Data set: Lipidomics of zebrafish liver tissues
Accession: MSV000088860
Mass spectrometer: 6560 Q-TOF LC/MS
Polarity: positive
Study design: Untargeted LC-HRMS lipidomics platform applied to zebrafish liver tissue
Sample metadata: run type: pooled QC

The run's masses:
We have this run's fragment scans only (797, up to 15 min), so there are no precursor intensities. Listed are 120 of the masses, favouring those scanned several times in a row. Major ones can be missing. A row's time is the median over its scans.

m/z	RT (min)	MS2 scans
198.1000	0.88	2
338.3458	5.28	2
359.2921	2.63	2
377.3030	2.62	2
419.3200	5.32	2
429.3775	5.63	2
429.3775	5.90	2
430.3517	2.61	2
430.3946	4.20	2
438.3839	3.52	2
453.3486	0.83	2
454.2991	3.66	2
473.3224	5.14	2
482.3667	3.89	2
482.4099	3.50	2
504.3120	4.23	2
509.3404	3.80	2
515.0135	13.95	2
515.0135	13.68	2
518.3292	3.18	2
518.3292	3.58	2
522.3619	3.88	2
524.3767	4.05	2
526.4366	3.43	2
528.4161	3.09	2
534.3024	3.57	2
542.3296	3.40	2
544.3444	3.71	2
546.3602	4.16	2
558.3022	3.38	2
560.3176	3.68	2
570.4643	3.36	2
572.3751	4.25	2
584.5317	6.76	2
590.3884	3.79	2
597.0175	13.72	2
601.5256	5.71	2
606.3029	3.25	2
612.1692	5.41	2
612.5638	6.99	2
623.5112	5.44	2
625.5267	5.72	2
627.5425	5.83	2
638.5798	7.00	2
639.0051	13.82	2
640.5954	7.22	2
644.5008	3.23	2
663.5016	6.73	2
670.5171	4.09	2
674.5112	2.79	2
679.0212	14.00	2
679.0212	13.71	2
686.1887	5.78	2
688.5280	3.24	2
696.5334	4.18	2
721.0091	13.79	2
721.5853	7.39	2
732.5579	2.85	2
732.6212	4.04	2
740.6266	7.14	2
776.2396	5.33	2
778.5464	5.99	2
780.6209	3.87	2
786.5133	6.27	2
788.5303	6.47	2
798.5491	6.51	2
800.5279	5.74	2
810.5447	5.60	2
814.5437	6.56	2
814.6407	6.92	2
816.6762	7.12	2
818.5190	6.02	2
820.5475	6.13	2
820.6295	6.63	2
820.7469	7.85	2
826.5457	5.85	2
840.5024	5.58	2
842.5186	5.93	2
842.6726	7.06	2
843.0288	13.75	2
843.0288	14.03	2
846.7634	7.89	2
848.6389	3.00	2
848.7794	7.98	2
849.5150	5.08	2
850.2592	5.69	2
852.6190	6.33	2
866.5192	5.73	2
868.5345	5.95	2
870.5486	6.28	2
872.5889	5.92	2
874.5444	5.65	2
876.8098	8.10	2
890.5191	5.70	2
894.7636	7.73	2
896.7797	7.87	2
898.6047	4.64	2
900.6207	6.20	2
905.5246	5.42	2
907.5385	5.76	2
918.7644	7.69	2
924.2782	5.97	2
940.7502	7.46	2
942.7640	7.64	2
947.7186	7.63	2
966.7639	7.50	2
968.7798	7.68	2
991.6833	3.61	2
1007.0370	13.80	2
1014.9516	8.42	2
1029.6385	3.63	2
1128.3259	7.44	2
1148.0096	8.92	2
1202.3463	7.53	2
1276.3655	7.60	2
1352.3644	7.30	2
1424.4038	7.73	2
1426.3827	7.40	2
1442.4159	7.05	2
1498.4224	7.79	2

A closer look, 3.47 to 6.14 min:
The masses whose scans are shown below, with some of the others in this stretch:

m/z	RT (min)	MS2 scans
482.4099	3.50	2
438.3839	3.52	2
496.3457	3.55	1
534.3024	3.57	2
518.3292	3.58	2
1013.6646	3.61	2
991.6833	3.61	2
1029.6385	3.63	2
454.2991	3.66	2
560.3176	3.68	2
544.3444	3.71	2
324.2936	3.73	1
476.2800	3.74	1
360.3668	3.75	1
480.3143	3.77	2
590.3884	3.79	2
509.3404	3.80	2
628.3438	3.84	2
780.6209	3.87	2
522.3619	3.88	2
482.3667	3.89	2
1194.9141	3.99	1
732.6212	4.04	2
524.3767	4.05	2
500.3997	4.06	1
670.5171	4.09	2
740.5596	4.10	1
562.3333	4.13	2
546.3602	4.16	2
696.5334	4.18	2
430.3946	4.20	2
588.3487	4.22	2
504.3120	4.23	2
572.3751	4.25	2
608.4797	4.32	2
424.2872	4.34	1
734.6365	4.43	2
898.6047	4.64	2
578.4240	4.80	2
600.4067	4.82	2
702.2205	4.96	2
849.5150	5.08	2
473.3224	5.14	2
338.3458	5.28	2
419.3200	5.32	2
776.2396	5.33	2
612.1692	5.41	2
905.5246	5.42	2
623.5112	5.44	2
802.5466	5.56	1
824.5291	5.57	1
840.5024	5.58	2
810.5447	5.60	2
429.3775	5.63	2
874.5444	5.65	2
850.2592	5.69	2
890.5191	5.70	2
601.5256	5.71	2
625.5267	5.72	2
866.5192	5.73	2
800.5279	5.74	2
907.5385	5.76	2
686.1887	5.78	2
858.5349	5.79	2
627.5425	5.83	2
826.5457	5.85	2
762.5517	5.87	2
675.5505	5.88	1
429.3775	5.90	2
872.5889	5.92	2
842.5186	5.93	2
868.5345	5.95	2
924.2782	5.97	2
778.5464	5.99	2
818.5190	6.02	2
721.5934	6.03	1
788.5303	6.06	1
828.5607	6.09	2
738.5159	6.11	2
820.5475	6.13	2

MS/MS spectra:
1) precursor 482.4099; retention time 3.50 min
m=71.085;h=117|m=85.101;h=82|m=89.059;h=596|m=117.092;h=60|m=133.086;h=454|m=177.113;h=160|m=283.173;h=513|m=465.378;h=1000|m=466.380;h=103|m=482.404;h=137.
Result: Likely formula C25H52O7 ([M+NH4]+, ion C25H56NO7+). Class: Organooxygen compounds.
Annotated peaks:
- m/z 482.404 C25H56NO7+ precursor
- m/z 465.378 C25H53O7+ (loss of NH3)
- m/z 283.173 C12H27O7+
- m/z 85.101 C6H13+
- m/z 71.085 C5H11+
Possible structures for C25H52O7 [M+NH4]+ (probability):
- CCCCCCCCCCCCCOCCOCCOCCOCCOCCOCCO 33%
- CC(C)CCCCCCCCCCOCCOCCOCCOCCOCCOCCO 15%
- not listed 52%

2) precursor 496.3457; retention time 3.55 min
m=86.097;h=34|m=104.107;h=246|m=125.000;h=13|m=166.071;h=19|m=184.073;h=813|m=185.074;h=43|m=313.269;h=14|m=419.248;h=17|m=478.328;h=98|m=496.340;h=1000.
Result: Level 3: LPC 16:0 | C24H50NO7P | [M+H]+. The spectrum gives chain length, not branching or attachment site.
Annotated peaks:
- m/z 496.340 C24H51NO7P+ precursor
- m/z 478.328 C24H49NO6P+ (loss of H2O)
- m/z 184.073 C5H15NO4P+
- m/z 104.107 C5H14NO+
- m/z 86.097 C5H12N+

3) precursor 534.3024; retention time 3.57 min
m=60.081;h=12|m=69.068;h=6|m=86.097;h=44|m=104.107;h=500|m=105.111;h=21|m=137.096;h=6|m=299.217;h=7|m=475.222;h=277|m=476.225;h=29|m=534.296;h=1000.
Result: Elutes with scan 2, and together they fit one molecule, C24H50NO7P, as [M+H]+ there and [M+K]+ here. Likely the lipid LPC 16:0 (C24H50NO7P, [M+K]+).
Annotated peaks:
- m/z 534.296 C24H50KNO7P+ precursor
- m/z 475.222 C21H41KO7P+ (loss of C3H9N)
- m/z 104.107 C5H14NO+
- m/z 86.097 C5H12N+

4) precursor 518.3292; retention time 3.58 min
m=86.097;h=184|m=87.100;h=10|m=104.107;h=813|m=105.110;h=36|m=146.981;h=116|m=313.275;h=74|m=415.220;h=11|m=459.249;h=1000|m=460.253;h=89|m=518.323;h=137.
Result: Elutes with scan 2, and the two masses fit one molecule, C24H50NO7P, as [M+H]+ there and [M+Na]+ here. Likely the lipid LPC 16:0 (C24H50NO7P, [M+Na]+).
Annotated peaks:
- m/z 518.323 C24H50NNaO7P+ precursor
- m/z 459.249 C21H41NaO7P+ (loss of C3H9N)
- m/z 313.275 C19H37O3+
- m/z 146.981 C2H5NaO4P+
- m/z 104.107 C5H14NO+
- m/z 86.097 C5H12N+

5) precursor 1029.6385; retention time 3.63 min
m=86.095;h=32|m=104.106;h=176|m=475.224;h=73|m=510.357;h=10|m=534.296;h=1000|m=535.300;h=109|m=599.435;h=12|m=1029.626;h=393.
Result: Appears at about the same time as scan 2, and the two masses fit one molecule, C24H50NO7P, as [M+H]+ there and [2M+K]+ here. The ion is then C48H100KN2O14P2+.

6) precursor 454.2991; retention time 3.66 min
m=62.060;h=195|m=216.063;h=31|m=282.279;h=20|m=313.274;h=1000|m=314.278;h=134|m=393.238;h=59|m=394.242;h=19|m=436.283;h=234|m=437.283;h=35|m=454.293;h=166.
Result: lysophosphatidylethanolamine; LPE 16:0; C21H44NO7P; [M+H]+. Branching and the place of the chain on the backbone are not determined.
Annotated peaks:
- m/z 454.293 C21H45NO7P+ precursor
- m/z 436.283 C21H43NO6P+ (loss of H2O)
- m/z 393.238 C19H38O6P+ (loss of C2H7NO)
- m/z 313.274 C19H37O3+
- m/z 62.060 C2H8NO+

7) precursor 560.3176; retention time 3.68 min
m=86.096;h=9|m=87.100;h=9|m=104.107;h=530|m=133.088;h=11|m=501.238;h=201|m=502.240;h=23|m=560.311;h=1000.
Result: Likely the lipid LPC 18:1 (C26H52NO7P, [M+K]+).
Annotated peaks:
- m/z 560.311 C26H52KNO7P+ precursor
- m/z 501.238 C23H43KO7P+ (loss of C3H9N)
- m/z 104.107 C5H14NO+

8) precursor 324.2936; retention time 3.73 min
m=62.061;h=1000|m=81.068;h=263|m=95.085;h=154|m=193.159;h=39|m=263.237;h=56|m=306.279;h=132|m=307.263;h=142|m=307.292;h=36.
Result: [M+H]+ of NAE 18:2, C20H37NO2 (rule-based lipid annotation). The chain is known only by its carbons and double bonds.
Annotated peaks:
- m/z 307.263 C20H35O2+ (loss of NH3)
- m/z 306.279 C20H36NO+ (loss of H2O)
- m/z 263.237 C18H31O+ (loss of C2H7NO)
- m/z 95.085 C7H11+
- m/z 62.061 C2H8NO+

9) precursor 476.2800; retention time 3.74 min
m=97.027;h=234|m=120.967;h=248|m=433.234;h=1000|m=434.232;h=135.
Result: Elutes with scan 6, and together they fit one molecule, C21H44NO7P, as [M+H]+ there and [M+Na]+ here. Likely the lipid LPE 16:0 (C21H44NO7P, [M+Na]+).
Annotated peaks:
- m/z 433.234 C19H39NaO7P+ (loss of C2H5N)

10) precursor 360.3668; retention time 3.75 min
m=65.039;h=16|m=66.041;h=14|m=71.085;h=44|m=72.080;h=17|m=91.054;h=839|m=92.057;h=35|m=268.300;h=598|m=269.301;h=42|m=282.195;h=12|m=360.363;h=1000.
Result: Cetalkonium, CCCCCCCCCCCCCCCC[N+](C)(C)Cc1ccccc1 or a close isomer (C25H46N, [M]+). Class: Benzene and substituted derivatives.
Annotated peaks:
- m/z 360.363 C25H46N+ precursor
- m/z 268.300 C18H38N+ (loss of C7H8)
- m/z 91.054 C7H7+
- m/z 71.085 C5H11+

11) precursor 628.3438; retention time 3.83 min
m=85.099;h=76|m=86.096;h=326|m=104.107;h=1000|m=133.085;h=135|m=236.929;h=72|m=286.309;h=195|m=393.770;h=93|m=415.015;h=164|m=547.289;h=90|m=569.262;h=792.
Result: Likely the lipid PC 22:2 (C30H56NO8P, [M+K]+). Another ion of the same compound would help confirm this.
Annotated peaks:
- m/z 569.262 C27H47KO8P+ (loss of C3H9N)
- m/z 286.309 C18H40NO+
- m/z 104.107 C5H14NO+
- m/z 86.096 C5H12N+

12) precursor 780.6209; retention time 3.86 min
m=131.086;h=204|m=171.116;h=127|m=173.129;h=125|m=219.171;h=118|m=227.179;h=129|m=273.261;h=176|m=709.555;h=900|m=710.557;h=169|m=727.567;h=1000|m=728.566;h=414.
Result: Small ions: 171.116 C13H15+, 131.086 C10H11+.

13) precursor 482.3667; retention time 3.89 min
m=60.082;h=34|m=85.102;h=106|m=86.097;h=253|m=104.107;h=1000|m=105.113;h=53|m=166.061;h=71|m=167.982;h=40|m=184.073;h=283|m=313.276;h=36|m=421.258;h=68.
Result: A weak lead: LPC O-16:0, C24H52NO6P, [M+H]+.
Annotated peaks:
- m/z 184.073 C5H15NO4P+
- m/z 104.107 C5H14NO+
- m/z 86.097 C5H12N+
- m/z 85.102 C6H13+

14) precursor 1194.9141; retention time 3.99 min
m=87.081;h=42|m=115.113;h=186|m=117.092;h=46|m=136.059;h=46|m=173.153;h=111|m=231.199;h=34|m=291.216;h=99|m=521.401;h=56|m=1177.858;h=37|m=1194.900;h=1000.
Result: Small ions: 115.113 C7H15O+, 87.081 C5H11O+.

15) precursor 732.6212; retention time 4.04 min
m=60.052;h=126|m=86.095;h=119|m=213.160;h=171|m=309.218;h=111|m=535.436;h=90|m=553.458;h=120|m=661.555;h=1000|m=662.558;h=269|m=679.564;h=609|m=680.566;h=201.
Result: Tentative composition C45H82NO6+. This scan alone may not settle the call.
Annotated peaks:
- m/z 679.564 C45H75O4+ (loss of 2 H2O + NH3)
- m/z 661.555 C45H73O3+
- m/z 535.436 C33H59O5+

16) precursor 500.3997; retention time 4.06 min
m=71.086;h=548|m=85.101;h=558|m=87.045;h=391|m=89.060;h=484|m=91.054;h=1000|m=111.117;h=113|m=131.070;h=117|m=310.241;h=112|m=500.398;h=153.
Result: Tentative formulas, best first: C28H54NO6+ 0.69. If C28H54NO6+: assigned ions: 131.070 C6H11O3+, 111.117 C8H15+, 91.054 C7H7+, 85.101 C6H13+, 71.086 C5H11+.

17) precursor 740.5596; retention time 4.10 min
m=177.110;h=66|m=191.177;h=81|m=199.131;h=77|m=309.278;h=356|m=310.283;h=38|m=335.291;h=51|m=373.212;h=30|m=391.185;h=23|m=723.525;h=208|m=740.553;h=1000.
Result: Likely formula C38H74O12 ([M+NH4]+, ion C38H78NO12+). This scan alone may not settle the call.
Annotated peaks:
- m/z 740.553 C38H78NO12+ precursor
- m/z 723.525 C38H75O12+ (loss of NH3)
- m/z 309.278 C20H37O2+
Possible structures for C38H74O12 [M+NH4]+ (probability):
- CCCCCCCCC=CCCCCCCCC(=O)OCCOCCOCCOCCOCCOCCOCCOCCOCCOCCO (in silico) 18%
- not listed 82%

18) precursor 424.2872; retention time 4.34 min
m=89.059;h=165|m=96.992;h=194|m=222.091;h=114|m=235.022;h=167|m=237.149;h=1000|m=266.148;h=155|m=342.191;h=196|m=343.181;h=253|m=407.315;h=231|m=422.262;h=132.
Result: Small ions: 89.059 C4H9O2+. Tentative formulas, best first: C27H38NO3+ 0.21.

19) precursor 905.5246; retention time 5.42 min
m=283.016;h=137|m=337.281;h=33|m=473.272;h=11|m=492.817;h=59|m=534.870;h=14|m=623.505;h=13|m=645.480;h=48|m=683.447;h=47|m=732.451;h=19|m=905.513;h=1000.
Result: Likely formula C47H79O13P ([M+Na]+, ion C47H79NaO13P+). Class: Glycerophospholipids.

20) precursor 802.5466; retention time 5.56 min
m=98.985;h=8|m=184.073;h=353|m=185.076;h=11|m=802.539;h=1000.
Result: Likely formula C46H76NO8P ([M+H]+, ion C46H77NO8P+). Class: Glycerophospholipids.
Annotated peaks:
- m/z 802.539 C46H77NO8P+ precursor
- m/z 184.073 C5H15NO4P+

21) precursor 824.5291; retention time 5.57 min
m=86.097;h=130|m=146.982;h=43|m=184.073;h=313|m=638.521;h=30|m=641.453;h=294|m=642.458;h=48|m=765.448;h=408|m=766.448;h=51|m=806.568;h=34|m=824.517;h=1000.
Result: Comes out with scan 20, and the two masses fit one molecule, C46H76NO8P, as [M+H]+ there and [M+Na]+ here. That would make the ion C46H76NNaO8P+.
Annotated peaks:
- m/z 824.517 C46H76NNaO8P+ precursor
- m/z 765.448 C43H67NaO8P+ (loss of C3H9N)
- m/z 146.982 C2H5NaO4P+
- m/z 86.097 C5H12N+

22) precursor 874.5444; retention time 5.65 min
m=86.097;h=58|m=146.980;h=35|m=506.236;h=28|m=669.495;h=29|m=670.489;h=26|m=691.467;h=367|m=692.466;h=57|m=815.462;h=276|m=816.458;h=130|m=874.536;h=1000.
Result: [M+Na]+ of PC 42:11, C50H78NO8P.
Annotated peaks:
- m/z 874.536 C50H78NNaO8P+ precursor
- m/z 816.458 C46H68NNaO8P+ (loss of C4H10)
- m/z 815.462 C47H69NaO8P+ (loss of C3H9N)
- m/z 669.495 C40H71NaO4P+
- m/z 86.097 C5H12N+

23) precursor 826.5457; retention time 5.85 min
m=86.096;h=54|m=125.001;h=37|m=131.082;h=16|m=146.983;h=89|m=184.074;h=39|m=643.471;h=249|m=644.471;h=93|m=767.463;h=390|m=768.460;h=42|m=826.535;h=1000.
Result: Likely formula C46H78NO8P ([M+Na]+, ion C46H78NNaO8P+). Class: Glycerophospholipids.
Annotated peaks:
- m/z 826.535 C46H78NNaO8P+ precursor
- m/z 768.460 C42H68NNaO8P+ (loss of C4H10)
- m/z 767.463 C43H69NaO8P+ (loss of C3H9N)
- m/z 146.983 C2H5NaO4P+
- m/z 86.096 C5H12N+

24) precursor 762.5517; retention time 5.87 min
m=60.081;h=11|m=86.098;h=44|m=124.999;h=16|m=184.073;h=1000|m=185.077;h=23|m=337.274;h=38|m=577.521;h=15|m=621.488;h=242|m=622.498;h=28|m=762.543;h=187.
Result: Level 3: PC O-36:7 | C44H76NO7P | [M+H]+.
Annotated peaks:
- m/z 762.543 C44H77NO7P+ precursor
- m/z 184.073 C5H15NO4P+

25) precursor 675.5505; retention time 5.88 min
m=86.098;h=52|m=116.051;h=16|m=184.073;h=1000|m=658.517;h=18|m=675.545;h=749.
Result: Likely formula C37H75N2O6P ([M+H]+, ion C37H76N2O6P+).
Annotated peaks:
- m/z 675.545 C37H76N2O6P+ precursor
- m/z 184.073 C5H15NO4P+

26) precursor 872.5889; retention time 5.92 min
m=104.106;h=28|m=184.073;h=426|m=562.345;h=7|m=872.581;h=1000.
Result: Likely the lipid PC 42:9;O (C50H82NO9P, [M+H]+).
Annotated peaks:
- m/z 872.581 C50H83NO9P+ precursor
- m/z 184.073 C5H15NO4P+

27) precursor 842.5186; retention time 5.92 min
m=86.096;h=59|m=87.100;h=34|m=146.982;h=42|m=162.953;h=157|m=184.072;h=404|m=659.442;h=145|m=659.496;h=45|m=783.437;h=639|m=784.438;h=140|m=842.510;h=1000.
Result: Comes out with scan 23, and the two masses fit one molecule, C46H78NO8P, as [M+Na]+ there and [M+K]+ here. Without that clue: Mass differences fit C3H9N to 783.437. Small ions: 86.096 C5H12N+.

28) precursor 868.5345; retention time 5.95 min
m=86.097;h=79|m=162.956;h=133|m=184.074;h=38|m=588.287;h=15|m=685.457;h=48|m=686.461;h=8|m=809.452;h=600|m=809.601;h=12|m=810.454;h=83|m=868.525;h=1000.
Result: Mass differences fit C3H9N to 809.452. Small ions: 86.097 C5H12N+.

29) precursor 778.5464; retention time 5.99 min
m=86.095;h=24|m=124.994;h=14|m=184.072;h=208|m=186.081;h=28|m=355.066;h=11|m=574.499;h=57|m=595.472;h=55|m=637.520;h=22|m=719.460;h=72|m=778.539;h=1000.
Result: Tentative composition C44H77NO8P+.
Annotated peaks:
- m/z 778.539 C44H77NO8P+ precursor
- m/z 719.460 C41H68O8P+ (loss of C3H9N)
- m/z 637.520 C42H69O4+
- m/z 574.499 C40H64NO+
- m/z 184.072 C5H15NO4P+

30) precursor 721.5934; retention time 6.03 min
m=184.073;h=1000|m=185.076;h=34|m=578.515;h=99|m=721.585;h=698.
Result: Tentative composition C39H82N2O7P+.
Annotated peaks:
- m/z 721.585 C39H82N2O7P+ precursor
- m/z 578.515 C36H68NO4+
- m/z 184.073 C5H15NO4P+

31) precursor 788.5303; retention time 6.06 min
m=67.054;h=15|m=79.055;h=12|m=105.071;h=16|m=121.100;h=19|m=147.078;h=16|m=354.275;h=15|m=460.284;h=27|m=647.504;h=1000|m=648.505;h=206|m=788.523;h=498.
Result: phosphatidylethanolamine; PE 40:8; C45H74NO8P; [M+H]+. Sum composition; the individual chains are not resolved.
Annotated peaks:
- m/z 788.523 C45H75NO8P+ precursor
- m/z 647.504 C43H67O4+

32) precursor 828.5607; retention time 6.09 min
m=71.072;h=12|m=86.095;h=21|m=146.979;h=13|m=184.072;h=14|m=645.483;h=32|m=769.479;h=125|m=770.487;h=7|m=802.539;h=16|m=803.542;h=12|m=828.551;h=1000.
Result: Likely formula C46H80NO8P ([M+Na]+, ion C46H80NNaO8P+). Class: Glycerophospholipids.
Annotated peaks:
- m/z 828.551 C46H80NNaO8P+ precursor
- m/z 769.479 C43H71NaO8P+ (loss of C3H9N)
- m/z 86.095 C5H12N+

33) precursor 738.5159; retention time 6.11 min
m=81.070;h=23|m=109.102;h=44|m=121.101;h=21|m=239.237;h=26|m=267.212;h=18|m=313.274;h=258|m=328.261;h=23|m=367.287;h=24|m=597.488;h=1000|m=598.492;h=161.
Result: Level 3: PE 36:5 | C41H72NO8P | [M+H]+. Sum composition; the individual chains are not resolved.
Annotated peaks:
- m/z 597.488 C39H65O4+
- m/z 313.274 C19H37O3+
- m/z 109.102 C8H13+

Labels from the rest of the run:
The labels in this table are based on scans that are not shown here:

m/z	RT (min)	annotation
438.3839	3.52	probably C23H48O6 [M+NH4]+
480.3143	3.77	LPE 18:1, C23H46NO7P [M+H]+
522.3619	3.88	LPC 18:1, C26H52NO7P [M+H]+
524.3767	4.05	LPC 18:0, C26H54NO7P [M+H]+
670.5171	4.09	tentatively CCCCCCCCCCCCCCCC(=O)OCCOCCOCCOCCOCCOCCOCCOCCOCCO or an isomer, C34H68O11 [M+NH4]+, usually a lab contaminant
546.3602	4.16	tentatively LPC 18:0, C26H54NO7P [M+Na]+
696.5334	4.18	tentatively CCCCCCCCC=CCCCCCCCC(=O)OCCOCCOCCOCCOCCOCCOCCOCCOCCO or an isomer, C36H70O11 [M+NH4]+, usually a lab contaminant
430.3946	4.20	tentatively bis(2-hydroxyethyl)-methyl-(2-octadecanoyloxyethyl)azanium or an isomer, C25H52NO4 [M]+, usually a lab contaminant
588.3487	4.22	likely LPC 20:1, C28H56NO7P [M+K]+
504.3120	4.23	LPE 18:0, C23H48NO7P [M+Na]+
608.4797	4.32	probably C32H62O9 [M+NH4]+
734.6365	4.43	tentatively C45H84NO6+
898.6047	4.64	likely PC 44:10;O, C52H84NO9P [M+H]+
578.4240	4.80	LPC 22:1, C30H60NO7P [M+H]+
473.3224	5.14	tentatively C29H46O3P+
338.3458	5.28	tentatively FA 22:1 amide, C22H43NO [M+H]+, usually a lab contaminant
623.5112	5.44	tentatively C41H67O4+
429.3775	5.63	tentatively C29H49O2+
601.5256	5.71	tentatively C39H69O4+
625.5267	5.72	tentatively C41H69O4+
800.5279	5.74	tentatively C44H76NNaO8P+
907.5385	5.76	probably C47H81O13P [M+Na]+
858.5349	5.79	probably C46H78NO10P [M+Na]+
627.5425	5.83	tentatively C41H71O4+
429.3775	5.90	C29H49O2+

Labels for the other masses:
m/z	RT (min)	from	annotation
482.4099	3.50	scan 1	probably C25H52O7 [M+NH4]+
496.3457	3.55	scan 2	LPC 16:0, C24H50NO7P [M+H]+
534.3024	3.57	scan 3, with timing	probably [M+K]+ of the molecule that gives 496.3457 (LPC 16:0)
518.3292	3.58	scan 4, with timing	probably [M+Na]+ of the molecule that gives 496.3457 (LPC 16:0)
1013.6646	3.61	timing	probably [2M+Na]+ of the molecule that gives 496.3457 (LPC 16:0)
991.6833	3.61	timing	probably [2M+H]+ of the molecule that gives 496.3457 (LPC 16:0)
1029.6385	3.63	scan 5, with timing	probably [2M+K]+ of the molecule that gives 496.3457 (LPC 16:0)
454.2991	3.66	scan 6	LPE 16:0, C21H44NO7P [M+H]+
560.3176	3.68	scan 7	likely LPC 18:1, C26H52NO7P [M+K]+
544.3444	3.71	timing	probably [M+Na]+ of the molecule that gives 560.3176 (likely LPC 18:1)
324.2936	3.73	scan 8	NAE 18:2, C20H37NO2 [M+H]+
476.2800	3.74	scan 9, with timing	probably [M+Na]+ of the molecule that gives 454.2991 (LPE 16:0)
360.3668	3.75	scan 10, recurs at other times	Cetalkonium or an isomer, C25H46N [M]+, usually a lab contaminant (perhaps background, or a peak's tail)
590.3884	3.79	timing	probably [M+H]+ of the molecule that gives 628.3438 (likely PC 22:2)
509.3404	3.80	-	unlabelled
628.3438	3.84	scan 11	likely PC 22:2, C30H56NO8P [M+K]+
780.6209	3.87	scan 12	unlabelled
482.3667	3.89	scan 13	tentatively LPC O-16:0, C24H52NO6P [M+H]+
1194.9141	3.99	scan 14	unlabelled
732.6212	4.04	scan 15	tentatively C45H82NO6+
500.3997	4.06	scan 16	unlabelled
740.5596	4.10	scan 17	probably C38H74O12 [M+NH4]+
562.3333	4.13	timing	probably [M+K]+ of the molecule that gives 546.3602 (tentatively LPC 18:0)
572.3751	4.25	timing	probably [M+Na]+ of the molecule that gives 588.3487 (likely LPC 20:1)
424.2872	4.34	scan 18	unlabelled
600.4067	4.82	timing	probably [M+Na]+ of the molecule that gives 578.4240 (LPC 22:1)
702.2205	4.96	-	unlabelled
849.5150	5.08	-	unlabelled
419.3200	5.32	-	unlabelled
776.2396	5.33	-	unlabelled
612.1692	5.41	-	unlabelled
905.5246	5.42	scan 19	probably C47H79O13P [M+Na]+
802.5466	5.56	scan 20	probably C46H76NO8P [M+H]+
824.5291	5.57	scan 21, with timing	probably [M+Na]+ of the molecule that gives 802.5466 (C46H76NO8P)
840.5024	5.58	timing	probably [M+K]+ of the molecule that gives 802.5466 (C46H76NO8P)
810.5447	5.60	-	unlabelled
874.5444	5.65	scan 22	PC 42:11, C50H78NO8P [M+Na]+
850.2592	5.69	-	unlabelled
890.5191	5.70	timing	probably [M+K]+ of the molecule that gives 874.5444 (PC 42:11)
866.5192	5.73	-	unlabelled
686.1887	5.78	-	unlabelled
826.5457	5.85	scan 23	probably C46H78NO8P [M+Na]+
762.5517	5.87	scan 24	PC O-36:7, C44H76NO7P [M+H]+
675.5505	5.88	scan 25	probably C37H75N2O6P [M+H]+
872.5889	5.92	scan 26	likely PC 42:9;O, C50H82NO9P [M+H]+
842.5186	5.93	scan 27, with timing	probably [M+K]+ of the molecule that gives 826.5457 (C46H78NO8P)
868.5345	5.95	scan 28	unlabelled
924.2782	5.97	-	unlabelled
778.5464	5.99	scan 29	tentatively C44H77NO8P+
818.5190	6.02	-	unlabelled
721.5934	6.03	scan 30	tentatively C39H82N2O7P+
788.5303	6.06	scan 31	PE 40:8, C45H74NO8P [M+H]+
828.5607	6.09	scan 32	probably C46H80NO8P [M+Na]+
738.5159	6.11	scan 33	PE 36:5, C41H72NO8P [M+H]+
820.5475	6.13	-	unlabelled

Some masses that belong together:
- At 3.55 min, 6 masses probably come from one molecule, LPC 16:0 (C24H50NO7P): 496.3457 [M+H]+, 518.3292 [M+Na]+, 534.3024 [M+K]+, 991.6833 [2M+H]+, 1013.6646 [2M+Na]+ and 1029.6385 [2M+K]+.
- At 3.66 min, 2 masses probably come from one molecule, LPE 16:0 (C21H44NO7P): 454.2991 [M+H]+ and 476.2800 [M+Na]+.
- At 3.68 min, 2 masses probably come from one molecule, likely LPC 18:1 (C26H52NO7P): 560.3176 [M+K]+ and 544.3444 [M+Na]+.
- At 3.84 min, 2 masses probably come from one molecule, likely PC 22:2 (C30H56NO8P): 628.3438 [M+K]+ and 590.3884 [M+H]+.
- At 4.16 min, 2 masses probably come from one molecule, tentatively LPC 18:0 (C26H54NO7P): 546.3602 [M+Na]+ and 562.3333 [M+K]+.
- At 4.22 min, 2 masses probably come from one molecule, likely LPC 20:1 (C28H56NO7P): 588.3487 [M+K]+ and 572.3751 [M+Na]+.
- At 4.80 min, 2 masses probably come from one molecule, LPC 22:1 (C30H60NO7P): 578.4240 [M+H]+ and 600.4067 [M+Na]+.
- At 5.56 min, 3 masses probably come from one molecule, C46H76NO8P: 802.5466 [M+H]+, 824.5291 [M+Na]+ and 840.5024 [M+K]+.
- At 5.65 min, 2 masses probably come from one molecule, PC 42:11 (C50H78NO8P): 874.5444 [M+Na]+ and 890.5191 [M+K]+.
- At 5.85 min, 2 masses probably come from one molecule, C46H78NO8P: 826.5457 [M+Na]+ and 842.5186 [M+K]+.